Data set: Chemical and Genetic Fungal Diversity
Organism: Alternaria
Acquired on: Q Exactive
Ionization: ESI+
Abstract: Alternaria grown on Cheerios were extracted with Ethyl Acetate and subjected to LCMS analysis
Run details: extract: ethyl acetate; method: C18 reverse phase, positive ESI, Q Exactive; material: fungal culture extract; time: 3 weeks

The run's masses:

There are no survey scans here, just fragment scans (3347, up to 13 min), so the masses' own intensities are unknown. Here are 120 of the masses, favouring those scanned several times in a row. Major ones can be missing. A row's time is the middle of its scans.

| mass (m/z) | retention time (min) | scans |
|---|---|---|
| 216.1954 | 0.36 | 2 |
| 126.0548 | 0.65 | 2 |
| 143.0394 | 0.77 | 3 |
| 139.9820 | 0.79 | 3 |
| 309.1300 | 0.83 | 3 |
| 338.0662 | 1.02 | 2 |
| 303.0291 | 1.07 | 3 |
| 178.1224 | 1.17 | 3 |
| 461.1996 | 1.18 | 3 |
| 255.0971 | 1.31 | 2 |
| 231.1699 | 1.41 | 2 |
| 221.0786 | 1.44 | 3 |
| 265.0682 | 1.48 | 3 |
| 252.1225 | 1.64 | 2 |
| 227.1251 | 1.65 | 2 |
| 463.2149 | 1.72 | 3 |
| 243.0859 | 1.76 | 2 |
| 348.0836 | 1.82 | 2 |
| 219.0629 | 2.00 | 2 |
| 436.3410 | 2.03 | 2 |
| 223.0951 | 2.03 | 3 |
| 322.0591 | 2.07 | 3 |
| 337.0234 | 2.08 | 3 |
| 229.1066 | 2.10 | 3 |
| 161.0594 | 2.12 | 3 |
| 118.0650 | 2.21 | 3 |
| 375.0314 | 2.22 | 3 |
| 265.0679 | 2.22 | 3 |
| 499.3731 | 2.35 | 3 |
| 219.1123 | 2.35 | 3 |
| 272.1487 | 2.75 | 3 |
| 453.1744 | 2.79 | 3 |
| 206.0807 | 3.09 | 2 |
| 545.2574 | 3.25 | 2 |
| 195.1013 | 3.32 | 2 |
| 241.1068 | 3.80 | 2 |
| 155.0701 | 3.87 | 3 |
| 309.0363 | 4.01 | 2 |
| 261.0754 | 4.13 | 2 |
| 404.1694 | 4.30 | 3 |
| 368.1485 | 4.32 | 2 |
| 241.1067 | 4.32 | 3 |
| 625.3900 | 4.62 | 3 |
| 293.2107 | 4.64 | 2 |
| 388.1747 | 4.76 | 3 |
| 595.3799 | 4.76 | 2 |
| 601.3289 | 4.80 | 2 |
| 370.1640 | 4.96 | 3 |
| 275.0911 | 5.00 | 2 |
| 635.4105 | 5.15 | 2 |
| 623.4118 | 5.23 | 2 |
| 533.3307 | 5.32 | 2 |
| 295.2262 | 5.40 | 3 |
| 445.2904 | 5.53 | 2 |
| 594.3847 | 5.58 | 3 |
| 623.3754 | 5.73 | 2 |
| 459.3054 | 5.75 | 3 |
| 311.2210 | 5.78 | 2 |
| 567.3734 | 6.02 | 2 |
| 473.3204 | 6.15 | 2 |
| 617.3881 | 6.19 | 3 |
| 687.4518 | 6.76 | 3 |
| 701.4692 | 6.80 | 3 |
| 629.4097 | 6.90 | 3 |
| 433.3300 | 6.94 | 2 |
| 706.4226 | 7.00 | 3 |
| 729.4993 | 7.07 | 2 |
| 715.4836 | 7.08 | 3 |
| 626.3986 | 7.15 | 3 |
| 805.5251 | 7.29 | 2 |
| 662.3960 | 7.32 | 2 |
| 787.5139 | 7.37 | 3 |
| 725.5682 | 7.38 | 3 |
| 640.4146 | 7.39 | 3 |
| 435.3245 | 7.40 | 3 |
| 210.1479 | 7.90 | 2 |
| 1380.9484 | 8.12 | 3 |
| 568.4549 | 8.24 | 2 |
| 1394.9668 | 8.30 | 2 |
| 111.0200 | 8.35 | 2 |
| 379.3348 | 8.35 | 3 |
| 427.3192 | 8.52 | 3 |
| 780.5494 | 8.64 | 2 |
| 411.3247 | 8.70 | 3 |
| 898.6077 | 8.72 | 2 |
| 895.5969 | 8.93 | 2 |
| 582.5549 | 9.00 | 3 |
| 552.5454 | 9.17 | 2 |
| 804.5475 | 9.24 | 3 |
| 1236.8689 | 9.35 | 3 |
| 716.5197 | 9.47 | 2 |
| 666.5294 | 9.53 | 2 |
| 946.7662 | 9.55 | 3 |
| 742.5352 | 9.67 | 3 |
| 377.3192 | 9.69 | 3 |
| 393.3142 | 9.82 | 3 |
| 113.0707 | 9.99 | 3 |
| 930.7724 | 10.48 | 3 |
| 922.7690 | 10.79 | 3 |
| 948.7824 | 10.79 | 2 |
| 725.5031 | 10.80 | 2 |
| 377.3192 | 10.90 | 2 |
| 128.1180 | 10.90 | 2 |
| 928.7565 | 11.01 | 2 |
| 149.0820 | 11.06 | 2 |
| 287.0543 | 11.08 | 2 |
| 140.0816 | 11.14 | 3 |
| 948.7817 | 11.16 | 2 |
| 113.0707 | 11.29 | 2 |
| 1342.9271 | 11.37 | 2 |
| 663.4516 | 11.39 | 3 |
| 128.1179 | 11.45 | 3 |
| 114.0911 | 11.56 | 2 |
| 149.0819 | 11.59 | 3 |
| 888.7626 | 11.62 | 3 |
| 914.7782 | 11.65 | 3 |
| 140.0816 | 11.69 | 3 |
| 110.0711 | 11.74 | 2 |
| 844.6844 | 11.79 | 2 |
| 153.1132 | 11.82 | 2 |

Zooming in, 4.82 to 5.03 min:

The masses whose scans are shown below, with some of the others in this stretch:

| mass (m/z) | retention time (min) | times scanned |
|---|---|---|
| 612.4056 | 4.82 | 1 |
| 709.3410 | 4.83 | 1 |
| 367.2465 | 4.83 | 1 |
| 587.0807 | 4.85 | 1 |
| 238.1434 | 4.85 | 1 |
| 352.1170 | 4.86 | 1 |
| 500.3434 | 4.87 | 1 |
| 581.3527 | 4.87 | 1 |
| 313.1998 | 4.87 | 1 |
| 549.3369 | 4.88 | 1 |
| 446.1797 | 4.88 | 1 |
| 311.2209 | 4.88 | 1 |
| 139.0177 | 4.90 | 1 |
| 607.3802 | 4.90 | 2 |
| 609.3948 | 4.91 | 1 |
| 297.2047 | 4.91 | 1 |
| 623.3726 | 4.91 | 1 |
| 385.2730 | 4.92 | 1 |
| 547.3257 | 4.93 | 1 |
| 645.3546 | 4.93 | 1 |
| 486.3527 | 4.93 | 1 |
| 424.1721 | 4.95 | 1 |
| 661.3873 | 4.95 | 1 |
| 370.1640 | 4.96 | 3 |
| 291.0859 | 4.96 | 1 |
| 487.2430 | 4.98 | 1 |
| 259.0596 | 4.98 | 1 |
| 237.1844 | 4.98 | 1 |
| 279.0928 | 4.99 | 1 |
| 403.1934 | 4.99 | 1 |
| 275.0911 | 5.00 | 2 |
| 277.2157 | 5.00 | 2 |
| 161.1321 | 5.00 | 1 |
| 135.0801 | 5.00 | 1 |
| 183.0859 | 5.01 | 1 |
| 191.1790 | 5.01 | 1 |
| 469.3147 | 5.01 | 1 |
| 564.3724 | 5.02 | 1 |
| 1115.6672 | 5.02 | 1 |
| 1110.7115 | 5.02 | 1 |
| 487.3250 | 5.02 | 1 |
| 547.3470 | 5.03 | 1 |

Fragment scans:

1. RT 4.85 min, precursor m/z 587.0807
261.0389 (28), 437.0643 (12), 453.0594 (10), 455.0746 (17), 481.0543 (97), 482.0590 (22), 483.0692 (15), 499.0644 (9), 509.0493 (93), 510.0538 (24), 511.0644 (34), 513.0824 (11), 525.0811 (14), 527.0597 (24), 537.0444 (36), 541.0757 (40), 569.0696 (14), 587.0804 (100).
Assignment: C30H19O13+; most likely C30H18O13 as [M+H]+. No structure assigned. (p = 0.85).
Assigned peaks:
  587.0804 precursor
  569.0696 C30H17O12+ (H2O lost)
  541.0757 C29H17O11+ (CH2O2 lost)
  527.0597 C28H15O11+ (C2H4O2 lost)
  525.0811 C29H17O10+ (CH2O3 lost)
  513.0824 C28H17O10+ (C2H2O3 lost)
  511.0644 C28H15O10+ (C2H4O3 lost)
  499.0644 C27H15O10+ (C3H4O3 lost)
  483.0692 C27H15O9+
  455.0746 C26H15O8+
  261.0389 C13H9O6+

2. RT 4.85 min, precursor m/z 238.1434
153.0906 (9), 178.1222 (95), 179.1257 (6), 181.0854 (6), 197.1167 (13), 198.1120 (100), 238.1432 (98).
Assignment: Composition C13H20NO3+; not identified further. (p = 1.00).
Assigned peaks:
  238.1432 precursor
  198.1120 C10H16NO3+ (C3H4 lost)
  197.1167 C11H17O3+ (C2H3N lost)
  181.0854 C10H13O3+ (C3H7N lost)
  178.1222 C11H16NO+ (C2H4O2 lost)
  153.0906 C9H13O2+ (C4H7NO lost)

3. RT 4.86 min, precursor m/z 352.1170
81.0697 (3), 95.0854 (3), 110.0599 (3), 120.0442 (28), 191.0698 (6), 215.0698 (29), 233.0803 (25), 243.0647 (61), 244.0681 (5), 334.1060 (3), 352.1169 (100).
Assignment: C20H18NO5+; most likely C20H17NO5 as [M+H]+. No structure assigned. (p = 0.78).
Assigned peaks:
  352.1169 precursor
  334.1060 C20H16NO4+ (H2O lost)
  243.0647 C14H11O4+
  233.0803 C13H13O4+
  215.0698 C13H11O3+
  191.0698 C11H11O3+
  120.0442 C7H6NO+
  110.0599 C6H8NO+
  95.0854 C7H11+
  81.0697 C6H9+

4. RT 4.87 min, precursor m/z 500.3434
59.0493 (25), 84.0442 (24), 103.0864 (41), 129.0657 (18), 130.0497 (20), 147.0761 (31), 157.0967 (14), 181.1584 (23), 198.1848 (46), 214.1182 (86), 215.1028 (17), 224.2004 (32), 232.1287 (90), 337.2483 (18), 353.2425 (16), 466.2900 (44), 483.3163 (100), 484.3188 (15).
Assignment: Best ion formula, uncertain: C24H46N5O6+. (p = 0.83).
Assigned peaks:
  483.3163 C24H43N4O6+ (NH3 lost)
  353.2425 C19H33N2O4+
  337.2483 C19H33N2O3+
  232.1287 C9H18N3O4+
  224.2004 C14H26NO+
  215.1028 C9H15N2O4+
  214.1182 C9H16N3O3+
  198.1848 C12H24NO+
  181.1584 C12H21O+
  157.0967 C7H13N2O2+
  147.0761 C5H11N2O3+
  130.0497 C5H8NO3+
  129.0657 C5H9N2O2+
  103.0864 C4H11N2O+
  84.0442 C4H6NO+
  59.0493 C3H7O+

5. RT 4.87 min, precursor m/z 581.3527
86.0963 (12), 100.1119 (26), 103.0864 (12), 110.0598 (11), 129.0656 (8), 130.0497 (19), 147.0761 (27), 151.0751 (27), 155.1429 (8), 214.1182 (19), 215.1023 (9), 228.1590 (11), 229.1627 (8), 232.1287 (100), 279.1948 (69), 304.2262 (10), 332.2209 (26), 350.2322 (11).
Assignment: Best ion formula, uncertain: C29H49N4O8+. (p = 0.80).
Assigned peaks:
  350.2322 C20H32NO4+
  332.2209 C20H30NO3+
  304.2262 C19H30NO2+
  279.1948 C17H27O3+
  232.1287 C9H18N3O4+
  228.1590 C12H22NO3+
  215.1023 C9H15N2O4+
  214.1182 C9H16N3O3+
  155.1429 C10H19O+
  151.0751 C9H11O2+
  147.0761 C5H11N2O3+
  130.0497 C5H8NO3+
  129.0656 C5H9N2O2+
  110.0598 C6H8NO+
  103.0864 C4H11N2O+
  100.1119 C6H14N+
  86.0963 C5H12N+

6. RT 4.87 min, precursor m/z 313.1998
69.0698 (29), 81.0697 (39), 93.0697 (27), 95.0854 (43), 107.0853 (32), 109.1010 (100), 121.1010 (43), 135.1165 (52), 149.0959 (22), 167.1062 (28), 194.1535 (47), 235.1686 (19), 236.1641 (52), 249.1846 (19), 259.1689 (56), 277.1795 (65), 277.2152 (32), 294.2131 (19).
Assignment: C17H29O5+; most likely C17H28O5 as [M+H]+. No structure assigned. (p = 0.71).
Assigned peaks:
  277.1795 C17H25O3+ (2 H2O lost)
  259.1689 C17H23O2+ (3 H2O lost)
  249.1846 C16H25O2+ (CH2O2 + H2O lost)
  235.1686 C15H23O2+ (C2H6O3 lost)
  167.1062 C10H15O2+
  149.0959 C10H13O+
  135.1165 C10H15+
  121.1010 C9H13+
  109.1010 C8H13+
  107.0853 C8H11+
  95.0854 C7H11+
  93.0697 C7H9+
  81.0697 C6H9+
  69.0698 C5H9+

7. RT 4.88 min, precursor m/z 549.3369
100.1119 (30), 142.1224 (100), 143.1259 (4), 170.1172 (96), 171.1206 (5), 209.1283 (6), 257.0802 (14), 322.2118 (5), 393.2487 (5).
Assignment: Fragments with one fitting formula: 170.1172 C9H16NO2+, 142.1224 C8H16NO+, 100.1119 C6H14N+.

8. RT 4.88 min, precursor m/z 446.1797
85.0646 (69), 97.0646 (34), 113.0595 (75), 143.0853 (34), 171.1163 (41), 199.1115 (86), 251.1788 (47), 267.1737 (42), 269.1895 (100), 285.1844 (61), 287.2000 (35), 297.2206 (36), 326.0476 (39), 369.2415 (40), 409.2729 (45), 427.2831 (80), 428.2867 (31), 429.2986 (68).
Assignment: Fragments with one fitting formula: 171.1163 C13H15+, 143.0853 C11H11+, 113.0595 C6H9O2+, 97.0646 C6H9O+, 85.0646 C5H9O+.

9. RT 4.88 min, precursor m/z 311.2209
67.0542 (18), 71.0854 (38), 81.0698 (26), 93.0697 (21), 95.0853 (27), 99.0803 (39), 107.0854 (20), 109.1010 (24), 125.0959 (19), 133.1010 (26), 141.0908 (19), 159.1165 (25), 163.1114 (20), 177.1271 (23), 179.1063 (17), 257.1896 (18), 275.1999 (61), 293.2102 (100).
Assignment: Composition C18H31O4+; not identified further. (p = 1.00).
Assigned peaks:
  293.2102 C18H29O3+ (H2O lost)
  275.1999 C18H27O2+ (2 H2O lost)
  257.1896 C18H25O+ (3 H2O lost)
  179.1063 C11H15O2+
  177.1271 C12H17O+
  163.1114 C11H15O+
  159.1165 C12H15+
  141.0908 C8H13O2+
  133.1010 C10H13+
  125.0959 C8H13O+
  109.1010 C8H13+
  107.0854 C8H11+
  99.0803 C6H11O+
  95.0853 C7H11+
  93.0697 C7H9+
  81.0698 C6H9+
  71.0854 C5H11+
  67.0542 C5H7+

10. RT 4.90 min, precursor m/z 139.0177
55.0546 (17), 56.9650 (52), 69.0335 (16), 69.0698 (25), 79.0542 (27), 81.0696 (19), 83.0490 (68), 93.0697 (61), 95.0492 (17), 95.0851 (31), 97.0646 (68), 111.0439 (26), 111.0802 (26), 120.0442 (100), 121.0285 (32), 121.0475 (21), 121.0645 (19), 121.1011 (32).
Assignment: Probably not a sample metabolite as such: calcium adduct ion, CaC4H7N2O+. A better scan would help confirm this. (p = 0.77)

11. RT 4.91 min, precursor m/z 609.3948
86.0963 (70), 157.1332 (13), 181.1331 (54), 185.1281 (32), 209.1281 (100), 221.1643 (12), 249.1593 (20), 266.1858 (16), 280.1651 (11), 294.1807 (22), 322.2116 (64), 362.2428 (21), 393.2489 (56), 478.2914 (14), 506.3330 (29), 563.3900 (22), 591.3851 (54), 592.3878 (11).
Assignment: Best ion formula, uncertain: C30H53N6O7+. (p = 0.65).
Assigned peaks:
  591.3851 C30H51N6O6+ (H2O lost)
  563.3900 C29H51N6O5+ (CH2O2 lost)
  506.3330 C26H44N5O5+
  478.2914 C25H40N3O6+
  393.2489 C20H33N4O4+
  362.2428 C20H32N3O3+
  322.2116 C17H28N3O3+
  294.1807 C15H24N3O3+
  280.1651 C14H22N3O3+
  266.1858 C14H24N3O2+
  249.1593 C14H21N2O2+
  221.1643 C13H21N2O+
  209.1281 C11H17N2O2+
  185.1281 C9H17N2O2+
  181.1331 C10H17N2O+
  157.1332 C8H17N2O+
  86.0963 C5H12N+

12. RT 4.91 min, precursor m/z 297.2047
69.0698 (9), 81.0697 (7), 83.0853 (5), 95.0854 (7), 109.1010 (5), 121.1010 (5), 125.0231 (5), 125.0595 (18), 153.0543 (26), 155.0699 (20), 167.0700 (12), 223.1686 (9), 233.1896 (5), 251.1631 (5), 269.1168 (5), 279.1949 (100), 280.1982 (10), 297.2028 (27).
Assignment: C17H29O4+; most likely C17H28O4 as [M+H]+. No structure assigned. (p = 0.90).
Assigned peaks:
  297.2028 precursor
  279.1949 C17H27O3+ (H2O lost)
  251.1631 C15H23O3+ (C2H6O lost)
  233.1896 C16H25O+ (CH2O2 + H2O lost)
  223.1686 C14H23O2+ (C3H6O2 lost)
  167.0700 C9H11O3+
  155.0699 C8H11O3+
  153.0543 C8H9O3+
  125.0595 C7H9O2+
  125.0231 C6H5O3+
  121.1010 C9H13+
  109.1010 C8H13+
  95.0854 C7H11+
  83.0853 C6H11+
  81.0697 C6H9+
  69.0698 C5H9+

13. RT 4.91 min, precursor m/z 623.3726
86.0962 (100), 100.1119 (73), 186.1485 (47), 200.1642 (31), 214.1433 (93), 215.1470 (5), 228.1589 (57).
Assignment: Candidate ion formulas, none certain: C29H55N2O12+, score 0.25; C33H55N2O7S+, score 0.08. Fragments with one fitting formula: 100.1119 C6H14N+, 86.0962 C5H12N+. Often a marker: 86.0962 (leucine or isoleucine immonium); isomers are possible.

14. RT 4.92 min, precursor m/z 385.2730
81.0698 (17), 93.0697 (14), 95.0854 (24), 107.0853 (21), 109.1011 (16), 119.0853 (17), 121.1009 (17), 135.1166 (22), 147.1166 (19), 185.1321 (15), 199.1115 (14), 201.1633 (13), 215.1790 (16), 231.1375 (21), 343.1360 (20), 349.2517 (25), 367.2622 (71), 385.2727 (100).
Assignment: Composition C25H37O3+; not identified further. (p = 1.00).
Assigned peaks:
  385.2727 precursor
  367.2622 C25H35O2+ (H2O lost)
  349.2517 C25H33O+ (2 H2O lost)
  231.1375 C15H19O2+
  215.1790 C16H23+
  201.1633 C15H21+
  199.1115 C14H15O+
  185.1321 C14H17+
  147.1166 C11H15+
  135.1166 C10H15+
  121.1009 C9H13+
  119.0853 C9H11+
  109.1011 C8H13+
  107.0853 C8H11+
  95.0854 C7H11+
  93.0697 C7H9+
  81.0698 C6H9+

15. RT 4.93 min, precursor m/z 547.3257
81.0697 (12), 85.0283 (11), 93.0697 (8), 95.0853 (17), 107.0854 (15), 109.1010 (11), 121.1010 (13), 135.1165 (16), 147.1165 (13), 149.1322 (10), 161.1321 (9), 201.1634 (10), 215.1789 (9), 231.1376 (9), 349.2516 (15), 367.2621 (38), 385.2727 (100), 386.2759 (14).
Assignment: C31H47O8+; most likely C31H46O8 as [M+H]+. No structure assigned. (p = 0.85).
Assigned peaks:
  385.2727 C25H37O3+
  367.2621 C25H35O2+
  349.2516 C25H33O+
  231.1376 C15H19O2+
  215.1789 C16H23+
  201.1634 C15H21+
  161.1321 C12H17+
  149.1322 C11H17+
  147.1165 C11H15+
  135.1165 C10H15+
  121.1010 C9H13+
  109.1010 C8H13+
  107.0854 C8H11+
  95.0853 C7H11+
  93.0697 C7H9+
  85.0283 C4H5O2+
  81.0697 C6H9+

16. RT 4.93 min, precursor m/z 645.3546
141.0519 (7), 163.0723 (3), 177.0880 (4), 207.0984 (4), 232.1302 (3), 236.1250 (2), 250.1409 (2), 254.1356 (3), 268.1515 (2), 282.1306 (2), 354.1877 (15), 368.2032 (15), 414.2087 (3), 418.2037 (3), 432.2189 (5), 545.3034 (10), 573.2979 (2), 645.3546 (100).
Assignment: No annotation.

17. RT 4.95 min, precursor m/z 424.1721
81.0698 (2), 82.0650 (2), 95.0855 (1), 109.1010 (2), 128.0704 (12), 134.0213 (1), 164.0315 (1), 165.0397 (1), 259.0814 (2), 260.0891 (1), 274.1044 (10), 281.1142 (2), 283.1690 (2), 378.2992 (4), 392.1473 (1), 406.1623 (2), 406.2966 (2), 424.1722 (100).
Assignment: Best ion formula, uncertain: C22H27NNaO6+. (p = 0.82).
Assigned peaks:
  424.1722 precursor
  406.1623 C22H25NNaO5+ (H2O lost)
  392.1473 C21H23NNaO5+ (CH4O lost)
  283.1690 C19H23O2+
  281.1142 C16H18NaO3+
  274.1044 C13H17NNaO4+
  260.0891 C12H15NNaO4+
  259.0814 C12H14NNaO4+•
  165.0397 C5H9O6+
  164.0315 C6H7NNaO3+
  134.0213 C5H5NNaO2+
  128.0704 C6H10NO2+
  109.1010 C8H13+
  95.0855 C7H11+
  82.0650 C5H8N+
  81.0698 C6H9+

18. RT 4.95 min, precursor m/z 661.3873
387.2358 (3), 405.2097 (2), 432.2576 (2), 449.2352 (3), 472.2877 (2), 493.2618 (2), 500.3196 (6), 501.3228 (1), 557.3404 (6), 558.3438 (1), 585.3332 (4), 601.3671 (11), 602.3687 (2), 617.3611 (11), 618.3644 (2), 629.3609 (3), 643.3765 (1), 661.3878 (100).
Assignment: C31H54N6NaO8+; most likely C31H54N6O8 as [M+Na]+. No structure assigned. (p = 0.89).
Assigned peaks:
  661.3878 precursor
  643.3765 C31H52N6NaO7+ (H2O lost)
  629.3609 C30H50N6NaO7+ (CH4O lost)
  617.3611 C29H50N6NaO7+ (C2H4O lost)
  601.3671 C29H50N6NaO6+ (C2H4O2 lost)
  557.3404 C27H46N6NaO5+
  493.2618 C22H38N4NaO7+

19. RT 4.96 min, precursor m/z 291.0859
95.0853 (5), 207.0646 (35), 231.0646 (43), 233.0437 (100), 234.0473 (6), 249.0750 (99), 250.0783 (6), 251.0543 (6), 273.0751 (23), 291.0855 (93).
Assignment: Neutral formula C15H14O6 ([M+H]+); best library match Fonsecin, SMILES C1(C)(O)CC(=O)c2c(cc3cc(O)cc(OC)c3c2O)O1.
Assigned peaks:
  291.0855 precursor
  273.0751 C15H13O5+ (H2O lost)
  251.0543 C12H11O6+ (C3H4 lost)
  249.0750 C13H13O5+ (C2H2O lost)
  233.0437 C12H9O5+ (C3H6O lost)
  231.0646 C13H11O4+ (C2H4O2 lost)
  207.0646 C11H11O4+ (C4H4O2 lost)

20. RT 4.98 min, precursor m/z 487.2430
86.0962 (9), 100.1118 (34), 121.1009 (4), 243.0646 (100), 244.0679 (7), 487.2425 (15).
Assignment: Best ion formula, uncertain: C26H35N2O7+. (p = 0.66).
Assigned peaks:
  487.2425 precursor
  243.0646 C14H11O4+
  121.1009 C9H13+
  100.1118 C6H14N+
  86.0962 C5H12N+

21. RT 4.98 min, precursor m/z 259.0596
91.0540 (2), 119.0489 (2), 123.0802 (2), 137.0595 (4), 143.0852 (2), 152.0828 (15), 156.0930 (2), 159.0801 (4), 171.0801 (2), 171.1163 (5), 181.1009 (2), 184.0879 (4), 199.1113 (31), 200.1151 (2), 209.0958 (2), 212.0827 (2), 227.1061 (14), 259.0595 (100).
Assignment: Best ion formula, uncertain: C14H11O5+. A better scan would help confirm this.

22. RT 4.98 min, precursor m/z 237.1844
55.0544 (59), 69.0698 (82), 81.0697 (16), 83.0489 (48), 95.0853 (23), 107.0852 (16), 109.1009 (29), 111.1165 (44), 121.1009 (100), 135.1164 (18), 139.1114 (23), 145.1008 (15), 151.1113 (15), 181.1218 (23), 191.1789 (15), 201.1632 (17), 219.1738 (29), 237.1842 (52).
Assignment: Composition C15H25O2+; not identified further. (p = 1.00).
Assigned peaks:
  237.1842 precursor
  219.1738 C15H23O+ (H2O lost)
  201.1632 C15H21+ (2 H2O lost)
  191.1789 C14H23+ (CH2O2 lost)
  181.1218 C11H17O2+ (C4H8 lost)
  151.1113 C10H15O+ (C5H10O lost)
  139.1114 C9H15O+ (C6H10O lost)
  135.1164 C10H15+
  121.1009 C9H13+
  111.1165 C8H15+
  109.1009 C8H13+
  107.0852 C8H11+
  95.0853 C7H11+
  83.0489 C5H7O+
  81.0697 C6H9+
  69.0698 C5H9+
  55.0544 C4H7+

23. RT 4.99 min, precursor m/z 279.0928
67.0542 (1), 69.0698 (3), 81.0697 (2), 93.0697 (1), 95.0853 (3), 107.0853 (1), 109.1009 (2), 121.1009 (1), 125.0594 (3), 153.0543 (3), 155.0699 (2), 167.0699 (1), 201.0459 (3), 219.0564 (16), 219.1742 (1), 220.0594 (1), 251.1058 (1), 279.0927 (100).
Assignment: Best ion formula, uncertain: C18H16OP+. A better scan would help confirm this.

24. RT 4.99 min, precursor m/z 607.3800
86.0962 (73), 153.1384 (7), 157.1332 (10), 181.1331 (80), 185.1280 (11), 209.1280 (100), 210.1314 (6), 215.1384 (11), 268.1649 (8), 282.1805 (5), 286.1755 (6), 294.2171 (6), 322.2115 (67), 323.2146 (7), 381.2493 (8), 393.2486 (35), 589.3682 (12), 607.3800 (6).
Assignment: Best ion formula, uncertain: C30H51N6O7+. (p = 0.68).
Assigned peaks:
  607.3800 precursor
  589.3682 C30H49N6O6+ (H2O lost)
  393.2486 C20H33N4O4+
  381.2493 C19H33N4O4+
  322.2115 C17H28N3O3+
  294.2171 C16H28N3O2+
  286.1755 C13H24N3O4+
  282.1805 C14H24N3O3+
  268.1649 C13H22N3O3+
  215.1384 C10H19N2O3+
  209.1280 C11H17N2O2+
  185.1280 C9H17N2O2+
  181.1331 C10H17N2O+
  157.1332 C8H17N2O+
  153.1384 C9H17N2+
  86.0962 C5H12N+
Structure candidates for C30H50N6O7 [M+H]+, most likely first:
  fusahexin, CC(C)CC1NC(=O)C(C)NC(=O)C(CC(C)C)NC(=O)C(CC(C)C)NC(=O)C2CCC3OC(C)C(NC1=O)C(=O)N32, p=10%
  CCC(C)C1NC(=O)C2CC=CN2C(=O)C(C(C)O)NC(=O)C(CC(C)C)NC(=O)C(C)NC(=O)C(CC(C)C)NC1=O (in silico), p=7%
  not listed, p=83%

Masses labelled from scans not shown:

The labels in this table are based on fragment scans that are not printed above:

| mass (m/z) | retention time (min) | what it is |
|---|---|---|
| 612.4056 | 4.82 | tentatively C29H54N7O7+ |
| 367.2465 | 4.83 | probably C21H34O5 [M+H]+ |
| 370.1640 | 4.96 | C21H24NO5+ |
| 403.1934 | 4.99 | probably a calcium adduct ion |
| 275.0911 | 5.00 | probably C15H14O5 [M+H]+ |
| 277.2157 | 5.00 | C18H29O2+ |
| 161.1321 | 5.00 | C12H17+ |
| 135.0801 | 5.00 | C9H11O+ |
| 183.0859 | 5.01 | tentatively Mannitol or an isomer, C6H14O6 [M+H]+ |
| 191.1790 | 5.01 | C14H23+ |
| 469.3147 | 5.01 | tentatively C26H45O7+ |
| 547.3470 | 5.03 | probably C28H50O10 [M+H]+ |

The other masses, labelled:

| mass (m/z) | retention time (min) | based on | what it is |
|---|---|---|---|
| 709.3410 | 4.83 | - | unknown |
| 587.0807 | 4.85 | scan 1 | probably C30H18O13 [M+H]+ |
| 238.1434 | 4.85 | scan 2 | C13H20NO3+ |
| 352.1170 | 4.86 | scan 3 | probably C20H17NO5 [M+H]+ |
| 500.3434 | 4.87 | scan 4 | tentatively C24H46N5O6+ |
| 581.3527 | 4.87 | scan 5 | tentatively C29H49N4O8+ |
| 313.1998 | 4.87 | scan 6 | probably C17H28O5 [M+H]+ |
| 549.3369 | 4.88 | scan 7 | unknown |
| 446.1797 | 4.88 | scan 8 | unknown |
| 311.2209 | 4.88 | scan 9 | C18H31O4+ |
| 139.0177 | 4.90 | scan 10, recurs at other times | probably a calcium adduct ion (perhaps background, or a peak's tail) |
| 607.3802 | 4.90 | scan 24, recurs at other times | tentatively C30H51N6O7+ (perhaps background, or a peak's tail) |
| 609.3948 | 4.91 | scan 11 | tentatively C30H53N6O7+ |
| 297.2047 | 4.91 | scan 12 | probably C17H28O4 [M+H]+ |
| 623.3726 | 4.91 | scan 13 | unknown |
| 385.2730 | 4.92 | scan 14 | C25H37O3+ |
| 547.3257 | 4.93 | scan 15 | probably C31H46O8 [M+H]+ |
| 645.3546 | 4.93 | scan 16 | unknown |
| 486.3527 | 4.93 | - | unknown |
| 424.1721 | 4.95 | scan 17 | tentatively C22H27NNaO6+ |
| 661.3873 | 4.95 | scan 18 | probably C31H54N6O8 [M+Na]+ |
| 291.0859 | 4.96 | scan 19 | putatively Fonsecin, C15H14O6 [M+H]+ |
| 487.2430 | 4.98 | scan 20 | tentatively C26H35N2O7+ |
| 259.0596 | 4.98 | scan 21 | tentatively C14H11O5+ |
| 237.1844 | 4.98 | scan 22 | C15H25O2+ |
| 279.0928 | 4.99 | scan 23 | tentatively C18H16OP+ |
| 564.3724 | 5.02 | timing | probably [M+NH4]+ of the molecule that gives 547.3470 (C28H50O10) |
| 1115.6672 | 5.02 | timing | probably [2M+Na]+ of the molecule that gives 547.3470 (C28H50O10) |
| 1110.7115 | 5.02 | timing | probably [2M+NH4]+ of the molecule that gives 547.3470 (C28H50O10) |
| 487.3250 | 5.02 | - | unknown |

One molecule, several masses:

- At 5.03 min, 4 masses probably come from one molecule, C28H50O10: 547.3470 [M+H]+, 564.3724 [M+NH4]+, 1115.6672 [2M+Na]+ and 1110.7115 [2M+NH4]+.